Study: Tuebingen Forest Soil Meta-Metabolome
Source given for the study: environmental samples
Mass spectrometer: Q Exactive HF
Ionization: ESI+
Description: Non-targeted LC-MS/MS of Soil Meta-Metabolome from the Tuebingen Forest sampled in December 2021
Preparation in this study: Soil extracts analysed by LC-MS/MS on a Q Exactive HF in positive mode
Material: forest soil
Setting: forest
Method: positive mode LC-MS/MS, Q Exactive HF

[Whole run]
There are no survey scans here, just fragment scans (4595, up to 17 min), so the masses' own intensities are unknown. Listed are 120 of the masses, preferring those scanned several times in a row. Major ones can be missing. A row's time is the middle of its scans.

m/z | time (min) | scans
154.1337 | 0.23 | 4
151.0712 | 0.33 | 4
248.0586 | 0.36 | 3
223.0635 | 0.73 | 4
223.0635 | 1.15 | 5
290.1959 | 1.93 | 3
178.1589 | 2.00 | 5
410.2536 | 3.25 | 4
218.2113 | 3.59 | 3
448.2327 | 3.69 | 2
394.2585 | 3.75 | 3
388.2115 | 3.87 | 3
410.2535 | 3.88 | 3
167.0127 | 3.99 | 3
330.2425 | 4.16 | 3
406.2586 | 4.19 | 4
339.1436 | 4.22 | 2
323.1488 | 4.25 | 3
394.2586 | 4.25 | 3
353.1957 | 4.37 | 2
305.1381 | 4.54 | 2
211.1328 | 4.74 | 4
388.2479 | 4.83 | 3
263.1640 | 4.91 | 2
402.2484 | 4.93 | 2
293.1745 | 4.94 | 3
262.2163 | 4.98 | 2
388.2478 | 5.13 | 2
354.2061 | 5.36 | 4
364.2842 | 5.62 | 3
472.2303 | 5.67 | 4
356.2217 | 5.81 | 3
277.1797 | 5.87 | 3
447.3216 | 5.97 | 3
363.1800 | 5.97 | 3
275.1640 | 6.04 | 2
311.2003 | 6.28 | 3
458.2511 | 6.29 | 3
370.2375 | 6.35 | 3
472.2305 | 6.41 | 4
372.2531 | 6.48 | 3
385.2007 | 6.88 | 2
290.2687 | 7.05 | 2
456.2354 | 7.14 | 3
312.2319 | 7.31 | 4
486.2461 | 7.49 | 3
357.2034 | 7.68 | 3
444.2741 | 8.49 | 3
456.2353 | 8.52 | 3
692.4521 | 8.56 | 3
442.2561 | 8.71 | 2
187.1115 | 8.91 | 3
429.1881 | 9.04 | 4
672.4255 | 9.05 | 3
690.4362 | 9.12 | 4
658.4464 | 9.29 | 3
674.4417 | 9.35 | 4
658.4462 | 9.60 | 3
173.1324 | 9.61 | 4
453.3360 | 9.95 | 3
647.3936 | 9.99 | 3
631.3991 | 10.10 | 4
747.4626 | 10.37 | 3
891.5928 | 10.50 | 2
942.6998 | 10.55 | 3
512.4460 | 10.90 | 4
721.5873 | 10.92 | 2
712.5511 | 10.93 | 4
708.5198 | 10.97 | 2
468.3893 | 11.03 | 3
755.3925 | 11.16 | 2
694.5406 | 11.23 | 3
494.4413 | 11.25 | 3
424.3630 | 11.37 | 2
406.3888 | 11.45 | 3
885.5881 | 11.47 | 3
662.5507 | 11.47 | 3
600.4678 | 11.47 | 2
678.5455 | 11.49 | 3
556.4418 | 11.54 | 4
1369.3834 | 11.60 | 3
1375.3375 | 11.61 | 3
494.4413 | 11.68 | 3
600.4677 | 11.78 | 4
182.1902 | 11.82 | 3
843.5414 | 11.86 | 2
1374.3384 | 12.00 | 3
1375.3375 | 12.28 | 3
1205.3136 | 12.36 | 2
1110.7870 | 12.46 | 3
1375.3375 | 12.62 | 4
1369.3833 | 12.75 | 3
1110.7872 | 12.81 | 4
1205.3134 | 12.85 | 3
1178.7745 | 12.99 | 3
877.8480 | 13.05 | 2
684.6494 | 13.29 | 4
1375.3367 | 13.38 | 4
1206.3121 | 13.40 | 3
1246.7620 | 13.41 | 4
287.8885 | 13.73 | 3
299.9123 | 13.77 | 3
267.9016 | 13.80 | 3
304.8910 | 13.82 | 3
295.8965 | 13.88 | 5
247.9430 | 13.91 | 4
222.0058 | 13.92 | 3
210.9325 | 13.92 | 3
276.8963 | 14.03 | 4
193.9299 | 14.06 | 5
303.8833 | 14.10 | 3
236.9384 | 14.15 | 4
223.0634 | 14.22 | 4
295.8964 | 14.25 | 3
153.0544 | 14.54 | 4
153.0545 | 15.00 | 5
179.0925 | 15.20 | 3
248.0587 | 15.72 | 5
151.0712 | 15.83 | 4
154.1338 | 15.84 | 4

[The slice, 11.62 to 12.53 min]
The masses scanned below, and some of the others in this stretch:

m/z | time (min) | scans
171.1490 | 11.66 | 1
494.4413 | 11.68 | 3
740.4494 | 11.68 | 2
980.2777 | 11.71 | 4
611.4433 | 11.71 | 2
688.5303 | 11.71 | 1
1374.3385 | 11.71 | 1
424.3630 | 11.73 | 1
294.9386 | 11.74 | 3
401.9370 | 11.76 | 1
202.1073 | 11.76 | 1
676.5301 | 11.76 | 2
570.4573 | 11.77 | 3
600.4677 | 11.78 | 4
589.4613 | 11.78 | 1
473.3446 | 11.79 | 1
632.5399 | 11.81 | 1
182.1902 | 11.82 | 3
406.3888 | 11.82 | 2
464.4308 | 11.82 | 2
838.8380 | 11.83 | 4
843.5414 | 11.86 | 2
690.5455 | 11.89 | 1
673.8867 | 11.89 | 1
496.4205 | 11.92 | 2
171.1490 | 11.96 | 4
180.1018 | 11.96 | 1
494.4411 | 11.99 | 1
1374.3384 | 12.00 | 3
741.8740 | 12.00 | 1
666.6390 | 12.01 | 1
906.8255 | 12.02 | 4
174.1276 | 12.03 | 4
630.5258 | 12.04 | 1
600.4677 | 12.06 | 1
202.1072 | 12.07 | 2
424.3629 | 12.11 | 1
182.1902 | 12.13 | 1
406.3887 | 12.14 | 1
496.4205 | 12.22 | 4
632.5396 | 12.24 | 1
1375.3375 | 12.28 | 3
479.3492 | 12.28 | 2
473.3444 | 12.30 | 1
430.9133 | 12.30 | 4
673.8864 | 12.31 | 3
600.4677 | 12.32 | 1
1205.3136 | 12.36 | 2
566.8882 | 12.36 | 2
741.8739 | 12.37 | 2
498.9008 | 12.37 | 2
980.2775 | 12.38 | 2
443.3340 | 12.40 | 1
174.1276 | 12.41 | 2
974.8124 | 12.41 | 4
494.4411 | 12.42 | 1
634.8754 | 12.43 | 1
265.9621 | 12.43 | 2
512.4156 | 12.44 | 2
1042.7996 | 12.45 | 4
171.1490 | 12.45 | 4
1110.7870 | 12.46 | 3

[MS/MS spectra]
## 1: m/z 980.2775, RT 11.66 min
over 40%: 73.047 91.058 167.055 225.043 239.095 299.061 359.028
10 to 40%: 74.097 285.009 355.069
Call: Reads as siloxane background ion. (p = 0.95)

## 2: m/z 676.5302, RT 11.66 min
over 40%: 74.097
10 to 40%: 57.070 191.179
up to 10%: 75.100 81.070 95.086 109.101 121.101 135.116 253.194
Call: Tentative composition C44H70NO4+. (p = 0.53).
Assigned peaks:
191.179 C14H23+
57.070 C4H9+

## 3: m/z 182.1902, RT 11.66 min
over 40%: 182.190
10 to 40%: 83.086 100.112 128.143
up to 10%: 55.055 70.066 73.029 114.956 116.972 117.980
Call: Composition C12H24N+; not identified further. (p = 1.00). Likely class: Organonitrogen compounds.
Assigned peaks:
182.190 C12H24N+ precursor
128.143 C8H18N+ loss of C4H6
100.112 C6H14N+ loss of C6H10
83.086 C6H11+ loss of C6H13N
70.066 C4H8N+
55.055 C4H7+

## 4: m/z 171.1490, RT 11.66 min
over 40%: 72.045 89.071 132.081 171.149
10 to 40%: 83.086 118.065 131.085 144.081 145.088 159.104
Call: Ion C9H19N2O+, likely [M+H]+ of C9H18N2O; structure open. (p = 0.81).
Chance of each structure for C9H18N2O [M+H]+:
3-Cyclohexyl-1,1-dimethylurea, CN(C)C(=O)NC1CCCCC1, p=16%
not listed, p=84%
Assigned peaks:
171.149 C9H19N2O+ precursor
89.071 C3H9N2O+ loss of C6H10
83.086 C6H11+ loss of C3H8N2O
72.045 C3H6NO+ loss of C6H13N

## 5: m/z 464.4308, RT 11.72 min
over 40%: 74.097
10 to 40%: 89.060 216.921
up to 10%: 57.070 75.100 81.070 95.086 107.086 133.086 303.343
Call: By mass alone: 89.060 C4H9O2+. No formula scored well. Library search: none.

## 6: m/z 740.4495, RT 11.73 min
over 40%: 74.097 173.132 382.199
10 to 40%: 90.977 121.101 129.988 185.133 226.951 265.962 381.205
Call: No formula scored well. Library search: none.

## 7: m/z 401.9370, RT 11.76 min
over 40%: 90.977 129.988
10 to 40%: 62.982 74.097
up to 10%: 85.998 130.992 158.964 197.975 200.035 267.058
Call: Reads as inorganic or metal-containing ion. (p = 0.80)

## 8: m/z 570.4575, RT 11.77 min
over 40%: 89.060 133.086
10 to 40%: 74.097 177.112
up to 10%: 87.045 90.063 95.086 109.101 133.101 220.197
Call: Tentative composition C29H64NO9+. (p = 0.83). Likely class: Organooxygen compounds.
Chance of each structure for C29H60O9 [M+NH4]+:
CCCCCCCCCCCCCOCCOCCOCCOCCOCCOCCOCCOCCO, p=18%
not listed, p=82%
Assigned peaks:
177.112 C8H17O4+
109.101 C8H13+
95.086 C7H11+
89.060 C4H9O2+
87.045 C4H7O2+

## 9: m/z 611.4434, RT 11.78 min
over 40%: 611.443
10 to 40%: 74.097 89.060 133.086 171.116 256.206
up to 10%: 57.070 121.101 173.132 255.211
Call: Ion C40H60NaO3+, likely [M+Na]+ of C40H60O3; structure open. This ion alone may not settle the call. (p = 0.77).
Assigned peaks:
611.443 C40H60NaO3+ precursor
255.211 C19H27+
57.070 C4H9+

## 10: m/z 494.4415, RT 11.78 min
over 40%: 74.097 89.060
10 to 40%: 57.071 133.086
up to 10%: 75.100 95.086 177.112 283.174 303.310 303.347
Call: Tentative composition C27H60NO6+. (p = 0.81).
Assigned peaks:
57.071 C4H9+

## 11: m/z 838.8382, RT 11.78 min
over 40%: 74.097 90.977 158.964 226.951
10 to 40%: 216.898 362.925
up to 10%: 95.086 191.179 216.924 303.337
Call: By mass alone: 95.086 C7H11+. No formula scored well. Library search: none.

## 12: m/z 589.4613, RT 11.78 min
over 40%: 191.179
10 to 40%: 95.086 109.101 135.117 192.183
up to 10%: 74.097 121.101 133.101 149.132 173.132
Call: Comes out with scan 9, and the two masses fit one molecule, C40H60O3, as [M+Na]+ there and [M+H]+ here. The ion is then C40H61O3+.
Assigned peaks:
191.179 C14H23+
149.132 C11H17+
109.101 C8H13+
95.086 C7H11+

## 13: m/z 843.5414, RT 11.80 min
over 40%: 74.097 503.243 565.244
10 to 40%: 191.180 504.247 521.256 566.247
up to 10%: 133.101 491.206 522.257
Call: No formula scored well. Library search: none.

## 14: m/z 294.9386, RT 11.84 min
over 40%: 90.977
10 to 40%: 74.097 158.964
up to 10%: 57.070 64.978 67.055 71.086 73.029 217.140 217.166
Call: Reads as salt cluster ion. (p = 0.80)

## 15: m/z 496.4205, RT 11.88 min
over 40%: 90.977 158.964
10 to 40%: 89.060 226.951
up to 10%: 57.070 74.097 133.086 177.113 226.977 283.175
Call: Tentative composition C26H58NO7+. Much of the strong signal is not assigned to this ion.

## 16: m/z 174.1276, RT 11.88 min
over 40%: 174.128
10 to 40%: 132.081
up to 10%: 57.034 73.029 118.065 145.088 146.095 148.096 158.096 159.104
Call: [M+H]+ of C12H15N, probably 2,2,4-Trimethyl-1,2-dihydroquinoline, CC1=CC(C)(C)Nc2ccccc21. (p = 0.84). Likely class: Quinolines and derivatives.
Chance of each structure for C12H15N [M+H]+:
2,2,4-Trimethyl-1,2-dihydroquinoline, CC1=CC(C)(C)Nc2ccccc21, p=84%
not listed, p=16%
Assigned peaks:
174.128 C12H16N+ precursor
159.104 C11H13N+•
158.096 C11H12N+ loss of CH4
132.081 C9H10N+ loss of C3H6
118.065 C8H8N+ loss of C4H8

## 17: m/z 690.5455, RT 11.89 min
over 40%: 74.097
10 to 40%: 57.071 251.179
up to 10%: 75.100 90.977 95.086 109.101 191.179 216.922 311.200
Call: Candidate ion formulas, none certain: C45H72NO4+, score 0.60. Under C45H72NO4+: assigned ions: 311.200 C21H27O2+, 251.179 C19H23+, 191.179 C14H23+, 109.101 C8H13+, 95.086 C7H11+, 57.071 C4H9+. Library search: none.

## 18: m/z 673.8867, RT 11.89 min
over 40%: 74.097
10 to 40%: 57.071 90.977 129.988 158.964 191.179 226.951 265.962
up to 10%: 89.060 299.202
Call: Reads as inorganic or metal-containing ion. This scan alone may not settle the call. (p = 0.78)

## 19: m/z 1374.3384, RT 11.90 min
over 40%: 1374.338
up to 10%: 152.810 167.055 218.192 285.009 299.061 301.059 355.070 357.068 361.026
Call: No formula scored well. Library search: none.

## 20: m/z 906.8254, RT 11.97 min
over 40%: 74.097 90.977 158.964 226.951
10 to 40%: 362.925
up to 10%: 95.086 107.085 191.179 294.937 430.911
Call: By mass alone: 107.085 C8H11+, 95.086 C7H11+. No formula scored well. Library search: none.

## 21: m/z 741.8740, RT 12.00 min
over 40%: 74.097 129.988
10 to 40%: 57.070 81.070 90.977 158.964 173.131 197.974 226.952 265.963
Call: By mass alone: 81.070 C6H9+, 57.070 C4H9+. No formula scored well. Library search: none.

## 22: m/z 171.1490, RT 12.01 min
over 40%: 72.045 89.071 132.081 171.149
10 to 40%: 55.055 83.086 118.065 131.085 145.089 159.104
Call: Ion C9H19N2O+, likely [M+H]+ of C9H18N2O; structure open. (p = 0.81).
Chance of each structure for C9H18N2O [M+H]+:
3-Cyclohexyl-1,1-dimethylurea, CN(C)C(=O)NC1CCCCC1, p=16%
not listed, p=84%
Assigned peaks:
171.149 C9H19N2O+ precursor
89.071 C3H9N2O+ loss of C6H10
83.086 C6H11+ loss of C3H8N2O
72.045 C3H6NO+ loss of C6H13N
55.055 C4H7+

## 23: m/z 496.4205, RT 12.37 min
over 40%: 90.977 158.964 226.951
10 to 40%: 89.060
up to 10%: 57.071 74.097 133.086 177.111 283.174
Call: Tentative composition C26H58NO7+. Much of the strong signal is not assigned to this ion.

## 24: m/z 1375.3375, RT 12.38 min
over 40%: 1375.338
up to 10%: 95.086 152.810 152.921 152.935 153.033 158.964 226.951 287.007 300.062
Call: By mass alone: 95.086 C7H11+. No formula scored well. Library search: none.

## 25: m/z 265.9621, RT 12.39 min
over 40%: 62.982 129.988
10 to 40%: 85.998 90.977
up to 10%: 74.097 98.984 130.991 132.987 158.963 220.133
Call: Reads as inorganic or metal-containing ion. (p = 0.80)

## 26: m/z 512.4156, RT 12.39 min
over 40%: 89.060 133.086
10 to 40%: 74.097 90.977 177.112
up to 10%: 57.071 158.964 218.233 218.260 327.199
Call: [M+NH4]+ of C26H54O8; a weak lead is Dodecylheptaglycol, CCCCCCCCCCCCOCCOCCOCCOCCOCCOCCOCCO or something close to it. (p = 0.58). Likely class: Organooxygen compounds.
Assigned peaks:
177.112 C8H17O4+
89.060 C4H9O2+
57.071 C4H9+

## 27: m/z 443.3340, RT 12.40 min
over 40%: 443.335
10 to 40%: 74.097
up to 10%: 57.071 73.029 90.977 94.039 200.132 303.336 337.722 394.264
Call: Tentative composition C23H48NaO6+. This scan alone may not settle the call.

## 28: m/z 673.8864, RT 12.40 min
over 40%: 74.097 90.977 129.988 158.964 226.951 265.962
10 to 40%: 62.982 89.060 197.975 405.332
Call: Reads as inorganic or metal-containing ion. This scan alone may not settle the call. (p = 0.78)

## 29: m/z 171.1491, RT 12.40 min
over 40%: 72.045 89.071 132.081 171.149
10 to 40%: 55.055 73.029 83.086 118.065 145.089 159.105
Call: Ion C9H19N2O+, likely [M+H]+ of C9H18N2O; structure open. (p = 0.81).
Chance of each structure for C9H18N2O [M+H]+:
3-Cyclohexyl-1,1-dimethylurea, CN(C)C(=O)NC1CCCCC1, p=16%
not listed, p=84%
Assigned peaks:
171.149 C9H19N2O+ precursor
89.071 C3H9N2O+ loss of C6H10
83.086 C6H11+ loss of C3H8N2O
72.045 C3H6NO+ loss of C6H13N
55.055 C4H7+

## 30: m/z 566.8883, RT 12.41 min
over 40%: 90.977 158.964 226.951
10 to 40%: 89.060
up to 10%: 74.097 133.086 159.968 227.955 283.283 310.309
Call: Reads as salt cluster ion. (p = 0.80)

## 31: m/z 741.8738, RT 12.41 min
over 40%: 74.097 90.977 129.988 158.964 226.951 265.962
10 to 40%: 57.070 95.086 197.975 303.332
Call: By mass alone: 95.086 C7H11+, 74.097 C4H12N+, 57.070 C4H9+. No formula scored well. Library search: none.

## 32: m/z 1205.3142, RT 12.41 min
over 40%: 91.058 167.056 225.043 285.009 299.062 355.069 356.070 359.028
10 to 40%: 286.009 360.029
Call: Reads as siloxane background ion. (p = 0.95)

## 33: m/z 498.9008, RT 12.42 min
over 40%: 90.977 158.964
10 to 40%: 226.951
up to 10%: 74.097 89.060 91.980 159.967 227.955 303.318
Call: Reads as salt cluster ion. (p = 0.96)

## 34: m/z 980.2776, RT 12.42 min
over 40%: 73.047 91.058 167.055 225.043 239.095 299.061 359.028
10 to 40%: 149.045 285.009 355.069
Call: Reads as siloxane background ion. (p = 0.95)

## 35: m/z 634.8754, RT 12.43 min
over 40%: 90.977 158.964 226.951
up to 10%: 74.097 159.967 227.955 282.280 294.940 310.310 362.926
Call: Reads as salt cluster ion. (p = 0.80)

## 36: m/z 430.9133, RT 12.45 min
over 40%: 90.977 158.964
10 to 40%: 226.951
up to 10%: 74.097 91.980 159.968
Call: Reads as salt cluster ion. (p = 0.84)

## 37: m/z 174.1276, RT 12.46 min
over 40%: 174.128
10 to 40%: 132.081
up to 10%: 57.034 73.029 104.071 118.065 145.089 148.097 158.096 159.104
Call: [M+H]+ of C12H15N, probably 2,2,4-Trimethyl-1,2-dihydroquinoline, CC1=CC(C)(C)Nc2ccccc21. (p = 0.73). Likely class: Quinolines and derivatives.
Chance of each structure for C12H15N [M+H]+:
2,2,4-Trimethyl-1,2-dihydroquinoline, CC1=CC(C)(C)Nc2ccccc21, p=73%
not listed, p=27%
Assigned peaks:
174.128 C12H16N+ precursor
159.104 C11H13N+•
158.096 C11H12N+ loss of CH4
132.081 C9H10N+ loss of C3H6
118.065 C8H8N+ loss of C4H8

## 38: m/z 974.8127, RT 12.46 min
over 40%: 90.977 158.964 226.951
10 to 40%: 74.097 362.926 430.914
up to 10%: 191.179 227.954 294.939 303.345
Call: Reads as salt cluster ion. This scan alone may not settle the call. (p = 0.86)

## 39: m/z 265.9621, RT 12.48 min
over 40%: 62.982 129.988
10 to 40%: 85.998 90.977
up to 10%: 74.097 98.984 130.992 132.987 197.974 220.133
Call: Reads as inorganic or metal-containing ion. (p = 0.80)

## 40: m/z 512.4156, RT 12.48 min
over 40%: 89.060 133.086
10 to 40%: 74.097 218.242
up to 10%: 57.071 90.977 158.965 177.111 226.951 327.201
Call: [M+NH4]+ of C26H54O8; a weak lead is Dodecylheptaglycol, CCCCCCCCCCCCOCCOCCOCCOCCOCCOCCOCCO or something close to it. (p = 0.58). Likely class: Organooxygen compounds.
Assigned peaks:
327.201 C14H31O8+
177.111 C8H17O4+
89.060 C4H9O2+
57.071 C4H9+

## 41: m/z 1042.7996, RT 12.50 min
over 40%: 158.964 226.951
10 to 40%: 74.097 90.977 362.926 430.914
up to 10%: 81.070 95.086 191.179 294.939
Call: Reads as salt cluster ion. (p = 0.90)

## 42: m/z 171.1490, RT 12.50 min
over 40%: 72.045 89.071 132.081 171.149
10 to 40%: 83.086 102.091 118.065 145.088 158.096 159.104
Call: Ion C9H19N2O+, likely [M+H]+ of C9H18N2O; structure open. (p = 0.81).
Chance of each structure for C9H18N2O [M+H]+:
3-Cyclohexyl-1,1-dimethylurea, CN(C)C(=O)NC1CCCCC1, p=16%
not listed, p=84%
Assigned peaks:
171.149 C9H19N2O+ precursor
102.091 C5H12NO+ loss of C4H7N
89.071 C3H9N2O+ loss of C6H10
83.086 C6H11+ loss of C3H8N2O
72.045 C3H6NO+ loss of C6H13N

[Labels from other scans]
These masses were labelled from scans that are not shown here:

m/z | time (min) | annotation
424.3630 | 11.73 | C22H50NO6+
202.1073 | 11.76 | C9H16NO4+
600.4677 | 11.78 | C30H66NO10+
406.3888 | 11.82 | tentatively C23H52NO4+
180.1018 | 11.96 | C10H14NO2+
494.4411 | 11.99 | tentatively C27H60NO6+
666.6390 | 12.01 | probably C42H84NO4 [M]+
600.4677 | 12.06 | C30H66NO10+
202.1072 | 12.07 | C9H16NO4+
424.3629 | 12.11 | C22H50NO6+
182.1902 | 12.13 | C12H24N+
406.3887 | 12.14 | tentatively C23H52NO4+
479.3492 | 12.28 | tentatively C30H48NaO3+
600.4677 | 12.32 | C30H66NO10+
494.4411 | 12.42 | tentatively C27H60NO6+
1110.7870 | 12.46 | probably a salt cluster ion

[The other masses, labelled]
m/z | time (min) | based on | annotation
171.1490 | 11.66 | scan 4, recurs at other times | probably C9H18N2O [M+H]+ (perhaps background, or a peak's tail)
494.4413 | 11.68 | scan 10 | tentatively C27H60NO6+
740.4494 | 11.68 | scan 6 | no label
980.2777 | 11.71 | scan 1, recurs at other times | probably a siloxane background ion (perhaps background, or a peak's tail)
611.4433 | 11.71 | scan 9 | probably C40H60O3 [M+Na]+
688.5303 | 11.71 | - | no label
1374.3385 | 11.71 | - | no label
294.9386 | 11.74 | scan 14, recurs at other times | probably a salt cluster ion (perhaps background, or a peak's tail)
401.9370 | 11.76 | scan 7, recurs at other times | probably an inorganic or metal-containing ion (perhaps background, or a peak's tail)
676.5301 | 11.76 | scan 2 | tentatively C44H70NO4+
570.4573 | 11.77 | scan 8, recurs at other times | tentatively C29H64NO9+ (perhaps background, or a peak's tail)
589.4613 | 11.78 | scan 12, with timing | probably [M+H]+ of the molecule that gives 611.4433 (C40H60O3)
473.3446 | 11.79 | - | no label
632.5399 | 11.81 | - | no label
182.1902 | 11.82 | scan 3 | C12H24N+
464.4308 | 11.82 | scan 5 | no label
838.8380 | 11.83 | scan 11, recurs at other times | no label (perhaps background, or a peak's tail)
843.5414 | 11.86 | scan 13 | no label
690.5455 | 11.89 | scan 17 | no label
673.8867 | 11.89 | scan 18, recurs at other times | probably an inorganic or metal-containing ion (perhaps background, or a peak's tail)
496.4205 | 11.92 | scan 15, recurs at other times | tentatively C26H58NO7+ (the spectrum may be mixed) (perhaps background, or a peak's tail)
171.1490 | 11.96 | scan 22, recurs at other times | probably C9H18N2O [M+H]+ (perhaps background, or a peak's tail)
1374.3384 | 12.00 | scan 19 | no label
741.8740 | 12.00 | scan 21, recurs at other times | no label (perhaps background, or a peak's tail)
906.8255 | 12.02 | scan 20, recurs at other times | no label (perhaps background, or a peak's tail)
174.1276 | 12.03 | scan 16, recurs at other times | likely 2,2,4-Trimethyl-1,2-dihydroquinoline, C12H15N [M+H]+, usually a lab contaminant (perhaps background, or a peak's tail)
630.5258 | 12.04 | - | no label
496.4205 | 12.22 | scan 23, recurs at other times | tentatively C26H58NO7+ (the spectrum may be mixed) (perhaps background, or a peak's tail)
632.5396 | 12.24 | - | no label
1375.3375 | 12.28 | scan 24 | no label
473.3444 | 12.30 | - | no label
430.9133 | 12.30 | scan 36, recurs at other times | probably a salt cluster ion (perhaps background, or a peak's tail)
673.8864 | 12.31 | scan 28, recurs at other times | probably an inorganic or metal-containing ion (perhaps background, or a peak's tail)
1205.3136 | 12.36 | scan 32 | probably a siloxane background ion
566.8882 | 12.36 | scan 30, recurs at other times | probably a salt cluster ion (perhaps background, or a peak's tail)
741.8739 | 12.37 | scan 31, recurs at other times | no label (perhaps background, or a peak's tail)
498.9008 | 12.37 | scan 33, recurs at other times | probably a salt cluster ion (perhaps background, or a peak's tail)
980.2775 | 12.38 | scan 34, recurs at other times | probably a siloxane background ion (perhaps background, or a peak's tail)
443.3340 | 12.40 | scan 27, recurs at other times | tentatively C23H48NaO6+ (perhaps background, or a peak's tail)
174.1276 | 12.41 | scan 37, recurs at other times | likely 2,2,4-Trimethyl-1,2-dihydroquinoline, C12H15N [M+H]+, usually a lab contaminant (perhaps background, or a peak's tail)
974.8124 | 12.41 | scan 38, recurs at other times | probably a salt cluster ion (perhaps background, or a peak's tail)
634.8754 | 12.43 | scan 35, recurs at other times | probably a salt cluster ion (perhaps background, or a peak's tail)
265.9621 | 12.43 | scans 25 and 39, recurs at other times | probably an inorganic or metal-containing ion (perhaps background, or a peak's tail)
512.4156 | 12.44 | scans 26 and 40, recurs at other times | tentatively Dodecylheptaglycol or an isomer, C26H54O8 [M+NH4]+, usually a lab contaminant (perhaps background, or a peak's tail)
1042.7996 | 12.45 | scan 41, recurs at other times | probably a salt cluster ion (perhaps background, or a peak's tail)
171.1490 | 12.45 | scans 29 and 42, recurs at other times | probably C9H18N2O [M+H]+ (perhaps background, or a peak's tail)

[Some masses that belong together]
- At 11.71 min, 2 masses probably come from one molecule, C40H60O3: 611.4433 [M+Na]+ and 589.4613 [M+H]+.